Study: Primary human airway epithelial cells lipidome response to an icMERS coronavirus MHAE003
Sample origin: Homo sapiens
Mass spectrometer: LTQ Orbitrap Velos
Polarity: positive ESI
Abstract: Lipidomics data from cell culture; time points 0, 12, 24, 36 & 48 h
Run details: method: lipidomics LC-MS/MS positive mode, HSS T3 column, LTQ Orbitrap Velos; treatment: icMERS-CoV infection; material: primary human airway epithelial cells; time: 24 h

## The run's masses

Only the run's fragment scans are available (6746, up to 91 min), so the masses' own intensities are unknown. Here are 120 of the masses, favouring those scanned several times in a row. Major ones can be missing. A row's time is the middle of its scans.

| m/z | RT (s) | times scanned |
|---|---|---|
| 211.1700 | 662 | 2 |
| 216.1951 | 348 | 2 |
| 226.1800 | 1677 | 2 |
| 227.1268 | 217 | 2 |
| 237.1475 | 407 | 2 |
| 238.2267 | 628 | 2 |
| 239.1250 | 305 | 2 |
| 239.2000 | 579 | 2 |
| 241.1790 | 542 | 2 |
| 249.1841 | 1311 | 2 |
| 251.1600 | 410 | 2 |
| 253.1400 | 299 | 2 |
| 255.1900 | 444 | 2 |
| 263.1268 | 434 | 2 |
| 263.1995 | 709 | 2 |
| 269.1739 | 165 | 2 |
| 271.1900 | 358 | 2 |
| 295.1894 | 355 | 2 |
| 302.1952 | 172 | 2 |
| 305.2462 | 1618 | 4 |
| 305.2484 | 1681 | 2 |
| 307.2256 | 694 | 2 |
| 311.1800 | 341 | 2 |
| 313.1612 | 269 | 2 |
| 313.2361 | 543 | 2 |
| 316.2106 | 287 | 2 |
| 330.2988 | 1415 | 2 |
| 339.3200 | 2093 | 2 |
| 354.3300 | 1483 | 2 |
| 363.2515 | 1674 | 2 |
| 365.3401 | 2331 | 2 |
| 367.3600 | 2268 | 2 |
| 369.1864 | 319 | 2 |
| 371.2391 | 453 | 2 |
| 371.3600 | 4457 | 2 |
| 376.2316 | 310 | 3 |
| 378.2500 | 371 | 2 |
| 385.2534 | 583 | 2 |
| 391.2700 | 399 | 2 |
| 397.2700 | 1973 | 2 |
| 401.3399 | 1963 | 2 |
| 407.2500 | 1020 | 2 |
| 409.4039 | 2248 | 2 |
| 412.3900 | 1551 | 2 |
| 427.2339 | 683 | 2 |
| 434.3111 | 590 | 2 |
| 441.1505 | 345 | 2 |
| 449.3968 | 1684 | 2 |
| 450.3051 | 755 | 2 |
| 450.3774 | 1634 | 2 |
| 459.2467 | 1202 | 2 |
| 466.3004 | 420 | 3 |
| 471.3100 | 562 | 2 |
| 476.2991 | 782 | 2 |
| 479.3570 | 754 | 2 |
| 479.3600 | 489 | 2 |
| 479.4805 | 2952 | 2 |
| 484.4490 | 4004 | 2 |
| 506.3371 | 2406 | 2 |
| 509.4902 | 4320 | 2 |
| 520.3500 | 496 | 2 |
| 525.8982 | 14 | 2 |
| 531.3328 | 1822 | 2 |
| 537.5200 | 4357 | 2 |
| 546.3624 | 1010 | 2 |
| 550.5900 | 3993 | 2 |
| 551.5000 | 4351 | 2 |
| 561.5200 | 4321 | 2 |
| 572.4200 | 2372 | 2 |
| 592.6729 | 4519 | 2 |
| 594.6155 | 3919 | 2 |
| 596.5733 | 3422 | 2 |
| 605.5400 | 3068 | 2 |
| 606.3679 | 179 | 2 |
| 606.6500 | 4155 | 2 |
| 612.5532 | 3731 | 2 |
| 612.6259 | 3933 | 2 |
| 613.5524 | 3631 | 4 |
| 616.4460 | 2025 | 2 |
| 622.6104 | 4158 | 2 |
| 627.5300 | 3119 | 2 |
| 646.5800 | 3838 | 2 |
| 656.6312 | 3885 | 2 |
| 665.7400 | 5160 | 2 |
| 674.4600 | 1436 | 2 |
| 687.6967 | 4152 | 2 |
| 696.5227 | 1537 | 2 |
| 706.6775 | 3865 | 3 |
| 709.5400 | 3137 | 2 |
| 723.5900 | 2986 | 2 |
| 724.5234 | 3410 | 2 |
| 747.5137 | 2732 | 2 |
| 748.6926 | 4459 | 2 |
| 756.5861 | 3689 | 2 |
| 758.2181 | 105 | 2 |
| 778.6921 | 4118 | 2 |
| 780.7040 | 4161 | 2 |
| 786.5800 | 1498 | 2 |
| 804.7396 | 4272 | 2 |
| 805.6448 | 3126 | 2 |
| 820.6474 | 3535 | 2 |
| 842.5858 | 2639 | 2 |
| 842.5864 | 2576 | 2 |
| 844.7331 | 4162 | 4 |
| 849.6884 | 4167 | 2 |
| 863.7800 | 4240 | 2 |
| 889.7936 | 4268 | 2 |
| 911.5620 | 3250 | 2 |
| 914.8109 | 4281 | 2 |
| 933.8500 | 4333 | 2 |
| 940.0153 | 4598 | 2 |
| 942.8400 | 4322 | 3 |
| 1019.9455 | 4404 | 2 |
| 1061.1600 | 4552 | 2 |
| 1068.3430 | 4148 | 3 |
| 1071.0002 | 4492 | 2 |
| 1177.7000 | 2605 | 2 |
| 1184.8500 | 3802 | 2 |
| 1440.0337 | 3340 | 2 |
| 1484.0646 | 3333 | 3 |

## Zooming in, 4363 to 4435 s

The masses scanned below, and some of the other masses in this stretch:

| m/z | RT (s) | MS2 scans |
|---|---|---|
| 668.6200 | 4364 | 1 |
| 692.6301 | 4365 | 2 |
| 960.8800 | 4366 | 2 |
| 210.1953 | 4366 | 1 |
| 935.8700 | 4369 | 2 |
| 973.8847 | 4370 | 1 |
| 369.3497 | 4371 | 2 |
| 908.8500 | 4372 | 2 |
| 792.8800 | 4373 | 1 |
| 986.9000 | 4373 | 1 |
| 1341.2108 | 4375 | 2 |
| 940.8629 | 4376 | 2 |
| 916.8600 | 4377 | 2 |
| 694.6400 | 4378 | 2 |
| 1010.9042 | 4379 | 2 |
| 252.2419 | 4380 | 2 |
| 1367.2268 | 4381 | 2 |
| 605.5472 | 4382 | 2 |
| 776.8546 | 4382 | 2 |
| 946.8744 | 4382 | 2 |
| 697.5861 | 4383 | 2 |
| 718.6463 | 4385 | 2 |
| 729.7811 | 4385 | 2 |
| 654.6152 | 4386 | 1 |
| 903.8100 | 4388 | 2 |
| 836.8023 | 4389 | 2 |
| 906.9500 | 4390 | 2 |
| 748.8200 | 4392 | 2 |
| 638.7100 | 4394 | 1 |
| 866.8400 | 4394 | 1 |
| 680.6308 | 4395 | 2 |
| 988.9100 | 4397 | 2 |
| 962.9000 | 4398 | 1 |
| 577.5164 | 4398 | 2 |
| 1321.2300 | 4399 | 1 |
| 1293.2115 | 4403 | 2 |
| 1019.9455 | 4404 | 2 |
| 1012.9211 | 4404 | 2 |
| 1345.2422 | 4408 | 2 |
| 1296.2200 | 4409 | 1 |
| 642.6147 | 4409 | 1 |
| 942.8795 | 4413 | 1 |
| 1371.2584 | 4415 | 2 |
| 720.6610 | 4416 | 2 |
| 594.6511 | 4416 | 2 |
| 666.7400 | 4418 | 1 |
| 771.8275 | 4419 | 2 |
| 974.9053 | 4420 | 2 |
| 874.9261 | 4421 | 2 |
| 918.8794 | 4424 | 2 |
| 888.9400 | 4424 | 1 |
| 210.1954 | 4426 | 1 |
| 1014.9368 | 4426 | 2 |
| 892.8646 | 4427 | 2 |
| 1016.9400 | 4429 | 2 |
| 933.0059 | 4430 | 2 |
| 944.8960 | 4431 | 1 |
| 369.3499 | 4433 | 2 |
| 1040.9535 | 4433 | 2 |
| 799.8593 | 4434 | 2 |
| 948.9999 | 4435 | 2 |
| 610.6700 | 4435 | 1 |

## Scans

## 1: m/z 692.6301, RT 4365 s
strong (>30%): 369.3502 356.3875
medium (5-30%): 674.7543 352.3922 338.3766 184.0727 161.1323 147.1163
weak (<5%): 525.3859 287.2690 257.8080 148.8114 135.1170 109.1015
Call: Ion formula C47H82NO2+; adduct and structure open. Class: Steroids and steroid derivatives.
Peak assignments:
- 109.1015 C8H13+
- 135.1170 C10H15+
- 147.1163 C11H15+
- 161.1323 C12H17+
- 338.3766 C23H48N+
- 352.3922 C24H50N+
- 356.3875 C23H50NO+
- 369.3502 C27H45+

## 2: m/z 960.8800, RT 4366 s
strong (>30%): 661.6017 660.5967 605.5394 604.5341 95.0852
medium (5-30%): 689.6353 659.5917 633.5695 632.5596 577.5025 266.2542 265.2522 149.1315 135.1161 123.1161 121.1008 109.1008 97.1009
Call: Tentative composition C61H116NO6+. What was isolated is the M+2 isotope of that ion.

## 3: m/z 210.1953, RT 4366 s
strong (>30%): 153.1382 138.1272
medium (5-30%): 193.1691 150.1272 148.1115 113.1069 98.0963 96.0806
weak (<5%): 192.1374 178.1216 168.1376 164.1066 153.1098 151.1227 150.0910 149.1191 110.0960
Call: C12H24N3+; most likely C12H23N3 as [M+H]+. No structure assigned.
Peak assignments:
- 96.0806 C6H10N+
- 98.0963 C6H12N+
- 113.1069 C6H13N2+ loss of C6H11N
- 138.1272 C9H16N+ loss of C3H8N2
- 150.1272 C10H16N+ loss of C2H8N2
- 153.1382 C9H17N2+ loss of C3H7N
- 193.1691 C12H21N2+ loss of NH3

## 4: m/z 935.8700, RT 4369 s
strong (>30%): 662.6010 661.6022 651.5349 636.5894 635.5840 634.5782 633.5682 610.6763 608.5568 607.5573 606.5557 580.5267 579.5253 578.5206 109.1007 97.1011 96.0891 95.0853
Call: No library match. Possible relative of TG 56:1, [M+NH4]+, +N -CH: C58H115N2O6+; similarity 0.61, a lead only. No confident formula. Fragments with one fitting formula: 109.1007 C8H13+, 97.1011 C7H13+, 95.0853 C7H11+.

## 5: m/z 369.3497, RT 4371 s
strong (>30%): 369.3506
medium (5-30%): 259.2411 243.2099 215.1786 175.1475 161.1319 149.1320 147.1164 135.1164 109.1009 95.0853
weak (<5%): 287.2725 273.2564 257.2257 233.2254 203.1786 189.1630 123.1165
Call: Ion formula C27H45+; adduct and structure open. Class: Steroids and steroid derivatives.
Peak assignments:
- 95.0853 C7H11+
- 109.1009 C8H13+
- 123.1165 C9H15+
- 135.1164 C10H15+
- 147.1164 C11H15+
- 149.1320 C11H17+
- 161.1319 C12H17+
- 175.1475 C13H19+
- 189.1630 C14H21+
- 203.1786 C15H23+
- 215.1786 C16H23+
- 233.2254 C17H29+
- 243.2099 C18H27+
- 257.2257 C19H29+
- 259.2411 C19H31+
- 273.2564 C20H33+ loss of C7H12
- 287.2725 C21H35+ loss of C6H10
- 369.3506 C27H45+ precursor

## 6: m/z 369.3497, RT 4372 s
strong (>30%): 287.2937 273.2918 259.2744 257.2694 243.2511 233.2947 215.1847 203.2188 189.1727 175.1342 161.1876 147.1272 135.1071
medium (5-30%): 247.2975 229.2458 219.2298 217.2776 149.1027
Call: Ion formula C27H45+; adduct and structure open. This scan alone may not settle the call. Some main peaks are unassigned, so the spectrum may be mixed.

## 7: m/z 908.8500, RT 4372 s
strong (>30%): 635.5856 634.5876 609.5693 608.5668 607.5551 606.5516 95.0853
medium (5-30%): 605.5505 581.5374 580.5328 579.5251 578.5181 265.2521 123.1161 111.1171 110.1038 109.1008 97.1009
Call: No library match. No confident formula. Fragments with one fitting formula: 123.1161 C9H15+, 111.1171 C8H15+, 109.1008 C8H13+, 97.1009 C7H13+, 95.0853 C7H11+.

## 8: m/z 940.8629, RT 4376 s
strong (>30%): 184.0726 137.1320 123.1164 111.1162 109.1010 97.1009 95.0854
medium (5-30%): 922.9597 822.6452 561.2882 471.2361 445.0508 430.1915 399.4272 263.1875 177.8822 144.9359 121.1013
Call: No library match. No confident formula. Fragments with one fitting formula: 137.1320 C10H17+, 123.1164 C9H15+, 121.1013 C9H13+, 111.1162 C8H15+, 109.1010 C8H13+, 97.1009 C7H13+, 95.0854 C7H11+.

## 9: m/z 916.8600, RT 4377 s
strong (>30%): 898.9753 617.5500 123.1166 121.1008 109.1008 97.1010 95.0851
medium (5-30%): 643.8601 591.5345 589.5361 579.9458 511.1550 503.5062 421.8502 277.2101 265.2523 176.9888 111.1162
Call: Tentative composition C59H112NO5+. What was isolated is the M+2 isotope of that ion.

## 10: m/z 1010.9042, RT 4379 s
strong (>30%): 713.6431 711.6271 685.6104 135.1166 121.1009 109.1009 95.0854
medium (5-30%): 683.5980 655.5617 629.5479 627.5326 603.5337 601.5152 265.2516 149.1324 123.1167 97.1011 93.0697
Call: triacylglycerol; TG 62:5; C65H116O6; [M+NH4]+.
Peak assignments:
- 93.0697 C7H9+
- 95.0854 C7H11+
- 97.1011 C7H13+
- 109.1009 C8H13+
- 121.1009 C9H13+
- 123.1167 C9H15+
- 135.1166 C10H15+
- 149.1324 C11H17+
- 265.2516 C18H33O+
- 601.5152 C39H69O4+
- 603.5337 C39H71O4+
- 627.5326 C41H71O4+
- 629.5479 C41H73O4+
- 655.5617 C43H75O4+
- 683.5980 C45H79O4+
- 685.6104 C45H81O4+
- 711.6271 C47H83O4+
- 713.6431 C47H85O4+

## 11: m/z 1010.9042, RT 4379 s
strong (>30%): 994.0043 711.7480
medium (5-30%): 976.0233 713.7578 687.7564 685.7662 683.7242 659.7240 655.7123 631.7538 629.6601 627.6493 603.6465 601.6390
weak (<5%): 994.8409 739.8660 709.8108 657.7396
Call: Ion formula C65H120NO6+; adduct and structure open. This scan alone may not settle the call. Some main peaks are unassigned, so the spectrum may be mixed.

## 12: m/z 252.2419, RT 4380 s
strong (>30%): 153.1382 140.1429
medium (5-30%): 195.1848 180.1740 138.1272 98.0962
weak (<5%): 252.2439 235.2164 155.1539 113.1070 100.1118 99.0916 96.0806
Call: C15H30N3+; most likely C15H29N3 as [M+H]+. No structure assigned.
Peak assignments:
- 98.0962 C6H12N+
- 138.1272 C9H16N+
- 140.1429 C9H18N+
- 153.1382 C9H17N2+ loss of C6H13N
- 180.1740 C12H22N+ loss of C3H8N2
- 195.1848 C12H23N2+ loss of C3H7N
- 252.2439 C15H30N3+ precursor

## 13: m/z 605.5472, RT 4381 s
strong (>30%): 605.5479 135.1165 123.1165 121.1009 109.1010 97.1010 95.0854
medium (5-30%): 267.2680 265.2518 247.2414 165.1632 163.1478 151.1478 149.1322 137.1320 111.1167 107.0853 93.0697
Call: C39H73O4+; most likely C39H74O5 as [M+H-H2O]+. No structure assigned. Class: Glycerolipids.
Peak assignments:
- 93.0697 C7H9+
- 95.0854 C7H11+
- 97.1010 C7H13+
- 107.0853 C8H11+
- 109.1010 C8H13+
- 111.1167 C8H15+
- 121.1009 C9H13+
- 123.1165 C9H15+
- 135.1165 C10H15+
- 137.1320 C10H17+
- 149.1322 C11H17+
- 151.1478 C11H19+
- 163.1478 C12H19+
- 165.1632 C12H21+
- 247.2414 C18H31+
- 265.2518 C18H33O+
- 267.2680 C18H35O+
- 605.5479 C39H73O4+ precursor

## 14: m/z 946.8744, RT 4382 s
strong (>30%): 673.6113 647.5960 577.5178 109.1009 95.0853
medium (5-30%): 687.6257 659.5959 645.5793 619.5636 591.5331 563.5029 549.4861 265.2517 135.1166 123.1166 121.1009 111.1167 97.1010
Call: triacylglycerol; TG 57:2; C60H112O6; [M+NH4]+.
Peak assignments:
- 95.0853 C7H11+
- 97.1010 C7H13+
- 109.1009 C8H13+
- 111.1167 C8H15+
- 121.1009 C9H13+
- 123.1166 C9H15+
- 135.1166 C10H15+
- 265.2517 C18H33O+
- 549.4861 C35H65O4+
- 563.5029 C36H67O4+
- 577.5178 C37H69O4+
- 591.5331 C38H71O4+
- 619.5636 C40H75O4+
- 645.5793 C42H77O4+
- 647.5960 C42H79O4+
- 659.5959 C43H79O4+
- 673.6113 C44H81O4+
- 687.6257 C45H83O4+

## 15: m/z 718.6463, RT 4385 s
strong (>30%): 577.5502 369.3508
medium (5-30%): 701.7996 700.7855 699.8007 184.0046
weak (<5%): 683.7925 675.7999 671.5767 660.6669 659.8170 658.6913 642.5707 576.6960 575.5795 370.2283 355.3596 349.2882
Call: [M+NH4]+ of CE 22:4, C49H80O2 (rule-based lipid annotation).
Peak assignments:
- 369.3508 C27H45+

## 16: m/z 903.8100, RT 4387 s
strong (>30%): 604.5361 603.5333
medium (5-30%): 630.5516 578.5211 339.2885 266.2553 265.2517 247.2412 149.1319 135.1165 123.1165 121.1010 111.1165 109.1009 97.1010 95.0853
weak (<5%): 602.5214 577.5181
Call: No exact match. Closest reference: TG 54:3 ([M+NH4]+ 902.8171), shifted by +0.9952 (+N -CH). (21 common, 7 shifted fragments) That gives C56H103NO6 ([M+NH4]+). Treat the relationship as a lead only.
Peak assignments:
- 95.0853 C7H11+
- 97.1010 C7H13+
- 109.1009 C8H13+
- 111.1165 C8H15+
- 121.1010 C9H13+
- 123.1165 C9H15+
- 135.1165 C10H15+
- 149.1319 C11H17+
- 247.2412 C18H31+
- 265.2517 C18H33O+
- 339.2885 C21H39O3+
- 577.5181 C37H69O4+
- 603.5333 C39H71O4+

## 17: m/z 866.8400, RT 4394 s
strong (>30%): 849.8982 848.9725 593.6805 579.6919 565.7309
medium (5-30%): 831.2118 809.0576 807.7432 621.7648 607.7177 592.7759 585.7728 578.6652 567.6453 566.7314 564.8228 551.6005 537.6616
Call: Tentative composition C55H110NO5+. What was isolated is the M+2 isotope of that ion.

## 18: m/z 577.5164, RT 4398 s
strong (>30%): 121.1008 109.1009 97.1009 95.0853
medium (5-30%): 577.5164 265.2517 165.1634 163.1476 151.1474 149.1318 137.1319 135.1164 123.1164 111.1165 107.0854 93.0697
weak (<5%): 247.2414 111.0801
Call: Ion formula C37H69O4+; adduct and structure open. Class: Glycerolipids.
Peak assignments:
- 93.0697 C7H9+
- 95.0853 C7H11+
- 97.1009 C7H13+
- 107.0854 C8H11+
- 109.1009 C8H13+
- 111.1165 C8H15+
- 121.1008 C9H13+
- 123.1164 C9H15+
- 135.1164 C10H15+
- 137.1319 C10H17+
- 149.1318 C11H17+
- 151.1474 C11H19+
- 163.1476 C12H19+
- 165.1634 C12H21+
- 247.2414 C18H31+
- 265.2517 C18H33O+
- 577.5164 C37H69O4+ precursor

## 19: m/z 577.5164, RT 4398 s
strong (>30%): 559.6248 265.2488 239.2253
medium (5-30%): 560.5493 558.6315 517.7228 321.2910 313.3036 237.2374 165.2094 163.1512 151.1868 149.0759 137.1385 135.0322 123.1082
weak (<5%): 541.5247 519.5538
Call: Tentative composition C37H69O4+.

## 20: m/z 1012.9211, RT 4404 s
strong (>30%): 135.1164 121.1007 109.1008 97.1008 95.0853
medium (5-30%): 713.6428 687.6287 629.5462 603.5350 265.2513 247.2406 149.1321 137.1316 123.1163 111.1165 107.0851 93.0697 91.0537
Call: Lipid: TG 62:4 (C65H118O6, [M+NH4]+).
Peak assignments:
- 91.0537 C7H7+
- 93.0697 C7H9+
- 95.0853 C7H11+
- 97.1008 C7H13+
- 107.0851 C8H11+
- 109.1008 C8H13+
- 111.1165 C8H15+
- 121.1007 C9H13+
- 123.1163 C9H15+
- 135.1164 C10H15+
- 137.1316 C10H17+
- 149.1321 C11H17+
- 247.2406 C18H31+
- 265.2513 C18H33O+
- 603.5350 C39H71O4+
- 629.5462 C41H73O4+
- 687.6287 C45H83O4+
- 713.6428 C47H85O4+

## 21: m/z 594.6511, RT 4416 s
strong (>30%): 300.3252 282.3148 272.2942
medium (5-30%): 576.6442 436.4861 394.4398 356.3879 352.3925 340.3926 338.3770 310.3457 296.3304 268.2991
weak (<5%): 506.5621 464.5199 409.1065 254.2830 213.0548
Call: Ion formula C40H84NO+; adduct and structure open. Class: Organonitrogen compounds.
Peak assignments:
- 268.2991 C18H38N+
- 272.2942 C17H38NO+
- 282.3148 C19H40N+
- 296.3304 C20H42N+
- 300.3252 C19H42NO+
- 310.3457 C21H44N+
- 338.3770 C23H48N+
- 340.3926 C23H50N+
- 352.3925 C24H50N+
- 356.3879 C23H50NO+
- 394.4398 C27H56N+
- 436.4861 C30H62N+
- 576.6442 C40H82N+ loss of H2O

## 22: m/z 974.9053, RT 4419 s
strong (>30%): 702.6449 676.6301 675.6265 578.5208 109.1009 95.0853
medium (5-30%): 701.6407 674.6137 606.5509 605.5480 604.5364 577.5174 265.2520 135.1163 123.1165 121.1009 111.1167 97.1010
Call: Level 3: TG 59:2 | C62H116O6 | [M+NH4]+.
Peak assignments:
- 95.0853 C7H11+
- 97.1010 C7H13+
- 109.1009 C8H13+
- 111.1167 C8H15+
- 121.1009 C9H13+
- 123.1165 C9H15+
- 135.1163 C10H15+
- 265.2520 C18H33O+
- 577.5174 C37H69O4+
- 605.5480 C39H73O4+
- 675.6265 C44H83O4+
- 701.6407 C46H85O4+

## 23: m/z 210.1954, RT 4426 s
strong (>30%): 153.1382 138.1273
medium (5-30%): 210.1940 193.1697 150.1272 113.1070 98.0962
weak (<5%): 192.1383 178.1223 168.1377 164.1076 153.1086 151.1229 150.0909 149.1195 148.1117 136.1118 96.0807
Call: C12H24N3+; most likely C12H23N3 as [M+H]+. No structure assigned.
Peak assignments:
- 98.0962 C6H12N+
- 113.1070 C6H13N2+ loss of C6H11N
- 138.1273 C9H16N+ loss of C3H8N2
- 150.1272 C10H16N+ loss of C2H8N2
- 153.1382 C9H17N2+ loss of C3H7N
- 193.1697 C12H21N2+ loss of NH3
- 210.1940 C12H24N3+ precursor

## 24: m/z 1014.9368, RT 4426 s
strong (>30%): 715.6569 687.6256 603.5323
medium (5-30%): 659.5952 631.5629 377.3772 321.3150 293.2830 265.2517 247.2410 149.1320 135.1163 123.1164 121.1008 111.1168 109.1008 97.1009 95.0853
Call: Level 3: TG 62:3 | C65H120O6 | [M+NH4]+.
Peak assignments:
- 95.0853 C7H11+
- 97.1009 C7H13+
- 109.1008 C8H13+
- 111.1168 C8H15+
- 121.1008 C9H13+
- 123.1164 C9H15+
- 135.1163 C10H15+
- 149.1320 C11H17+
- 247.2410 C18H31+
- 265.2517 C18H33O+
- 293.2830 C20H37O+
- 321.3150 C22H41O+
- 377.3772 C26H49O+
- 603.5323 C39H71O4+
- 631.5629 C41H75O4+
- 659.5952 C43H79O4+
- 687.6256 C45H83O4+
- 715.6569 C47H87O4+

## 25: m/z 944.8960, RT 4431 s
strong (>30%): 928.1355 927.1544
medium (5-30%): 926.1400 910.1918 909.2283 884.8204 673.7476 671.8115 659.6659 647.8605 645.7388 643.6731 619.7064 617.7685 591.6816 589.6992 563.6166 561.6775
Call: Tentative composition C61H118NO5+.

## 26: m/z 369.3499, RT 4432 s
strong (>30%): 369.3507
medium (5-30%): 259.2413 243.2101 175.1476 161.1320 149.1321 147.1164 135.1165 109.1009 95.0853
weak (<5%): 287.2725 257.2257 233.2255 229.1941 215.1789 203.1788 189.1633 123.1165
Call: Ion formula C27H45+; adduct and structure open. Class: Steroids and steroid derivatives.
Peak assignments:
- 95.0853 C7H11+
- 109.1009 C8H13+
- 123.1165 C9H15+
- 135.1165 C10H15+
- 147.1164 C11H15+
- 149.1321 C11H17+
- 161.1320 C12H17+
- 175.1476 C13H19+
- 189.1633 C14H21+
- 203.1788 C15H23+
- 215.1789 C16H23+
- 229.1941 C17H25+
- 233.2255 C17H29+
- 243.2101 C18H27+
- 257.2257 C19H29+
- 259.2413 C19H31+
- 287.2725 C21H35+ loss of C6H10
- 369.3507 C27H45+ precursor

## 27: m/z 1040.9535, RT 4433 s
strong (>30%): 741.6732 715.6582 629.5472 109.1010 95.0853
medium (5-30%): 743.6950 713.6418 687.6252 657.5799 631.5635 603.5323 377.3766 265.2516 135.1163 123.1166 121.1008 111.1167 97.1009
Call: C67H126NO6+; most likely C67H122O6 as [M+NH4]+. No structure assigned. Class: Glycerolipids.
Peak assignments:
- 95.0853 C7H11+
- 97.1009 C7H13+
- 109.1010 C8H13+
- 111.1167 C8H15+
- 121.1008 C9H13+
- 123.1166 C9H15+
- 135.1163 C10H15+
- 265.2516 C18H33O+
- 377.3766 C26H49O+
- 603.5323 C39H71O4+
- 629.5472 C41H73O4+
- 631.5635 C41H75O4+
- 657.5799 C43H77O4+
- 687.6252 C45H83O4+
- 713.6418 C47H85O4+
- 715.6582 C47H87O4+
- 741.6732 C49H89O4+

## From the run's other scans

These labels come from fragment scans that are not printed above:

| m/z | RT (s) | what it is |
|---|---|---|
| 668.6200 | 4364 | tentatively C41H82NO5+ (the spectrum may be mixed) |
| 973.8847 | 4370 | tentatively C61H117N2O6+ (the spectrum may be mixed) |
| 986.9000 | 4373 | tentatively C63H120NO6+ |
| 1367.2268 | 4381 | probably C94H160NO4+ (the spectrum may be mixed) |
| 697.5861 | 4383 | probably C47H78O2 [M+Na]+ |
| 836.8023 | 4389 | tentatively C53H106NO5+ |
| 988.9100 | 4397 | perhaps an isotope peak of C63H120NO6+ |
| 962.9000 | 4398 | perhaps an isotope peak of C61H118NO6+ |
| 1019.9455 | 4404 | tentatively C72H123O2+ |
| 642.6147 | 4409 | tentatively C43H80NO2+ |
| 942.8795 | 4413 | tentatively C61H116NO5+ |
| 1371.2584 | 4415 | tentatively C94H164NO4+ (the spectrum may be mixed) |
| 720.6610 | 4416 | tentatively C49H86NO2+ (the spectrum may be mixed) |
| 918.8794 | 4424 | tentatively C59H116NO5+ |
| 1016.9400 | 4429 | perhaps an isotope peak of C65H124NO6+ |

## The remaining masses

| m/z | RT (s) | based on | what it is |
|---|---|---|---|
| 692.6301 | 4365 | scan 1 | C47H82NO2+ |
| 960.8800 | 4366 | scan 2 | perhaps an isotope peak of C61H116NO6+ |
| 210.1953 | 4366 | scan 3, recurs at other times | probably C12H23N3 [M+H]+ (perhaps background, or a peak's tail) |
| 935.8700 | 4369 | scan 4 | unlabelled |
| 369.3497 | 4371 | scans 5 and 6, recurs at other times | C27H45+ (perhaps background, or a peak's tail) |
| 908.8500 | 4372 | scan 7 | unlabelled |
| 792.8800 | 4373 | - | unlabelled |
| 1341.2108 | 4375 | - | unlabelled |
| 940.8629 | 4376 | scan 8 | unlabelled |
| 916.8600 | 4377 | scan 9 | perhaps an isotope peak of C59H112NO5+ |
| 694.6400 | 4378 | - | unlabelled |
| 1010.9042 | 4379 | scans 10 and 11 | TG 62:5, C65H116O6 [M+NH4]+ |
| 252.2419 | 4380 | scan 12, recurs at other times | probably C15H29N3 [M+H]+ (perhaps background, or a peak's tail) |
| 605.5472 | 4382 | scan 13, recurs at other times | probably C39H74O5 [M+H-H2O]+ (perhaps background, or a peak's tail) |
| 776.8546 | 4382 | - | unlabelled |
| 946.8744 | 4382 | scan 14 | TG 57:2, C60H112O6 [M+NH4]+ |
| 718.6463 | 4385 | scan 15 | CE 22:4, C49H80O2 [M+NH4]+ |
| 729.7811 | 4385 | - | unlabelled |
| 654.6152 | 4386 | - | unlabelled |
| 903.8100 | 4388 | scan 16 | probably C56H103NO6 [M+NH4]+ |
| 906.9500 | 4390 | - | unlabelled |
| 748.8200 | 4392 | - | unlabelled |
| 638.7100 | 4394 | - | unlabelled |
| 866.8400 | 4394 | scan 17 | perhaps an isotope peak of C55H110NO5+ |
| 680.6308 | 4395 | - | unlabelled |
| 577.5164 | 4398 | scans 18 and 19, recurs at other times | C37H69O4+ (perhaps background, or a peak's tail) |
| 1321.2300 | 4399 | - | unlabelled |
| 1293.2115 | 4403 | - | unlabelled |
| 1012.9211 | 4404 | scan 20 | TG 62:4, C65H118O6 [M+NH4]+ |
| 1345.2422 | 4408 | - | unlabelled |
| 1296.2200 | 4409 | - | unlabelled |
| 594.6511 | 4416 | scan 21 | C40H84NO+ |
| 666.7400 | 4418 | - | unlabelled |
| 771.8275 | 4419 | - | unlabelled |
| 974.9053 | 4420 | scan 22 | TG 59:2, C62H116O6 [M+NH4]+ |
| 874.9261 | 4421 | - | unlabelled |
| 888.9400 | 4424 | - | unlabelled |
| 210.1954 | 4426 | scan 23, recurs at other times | probably C12H23N3 [M+H]+ (perhaps background, or a peak's tail) |
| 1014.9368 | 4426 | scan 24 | TG 62:3, C65H120O6 [M+NH4]+ |
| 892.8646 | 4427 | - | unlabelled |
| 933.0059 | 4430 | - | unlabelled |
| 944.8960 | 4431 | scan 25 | tentatively C61H118NO5+ |
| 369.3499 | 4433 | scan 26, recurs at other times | C27H45+ (perhaps background, or a peak's tail) |
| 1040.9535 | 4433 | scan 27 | probably C67H122O6 [M+NH4]+ |
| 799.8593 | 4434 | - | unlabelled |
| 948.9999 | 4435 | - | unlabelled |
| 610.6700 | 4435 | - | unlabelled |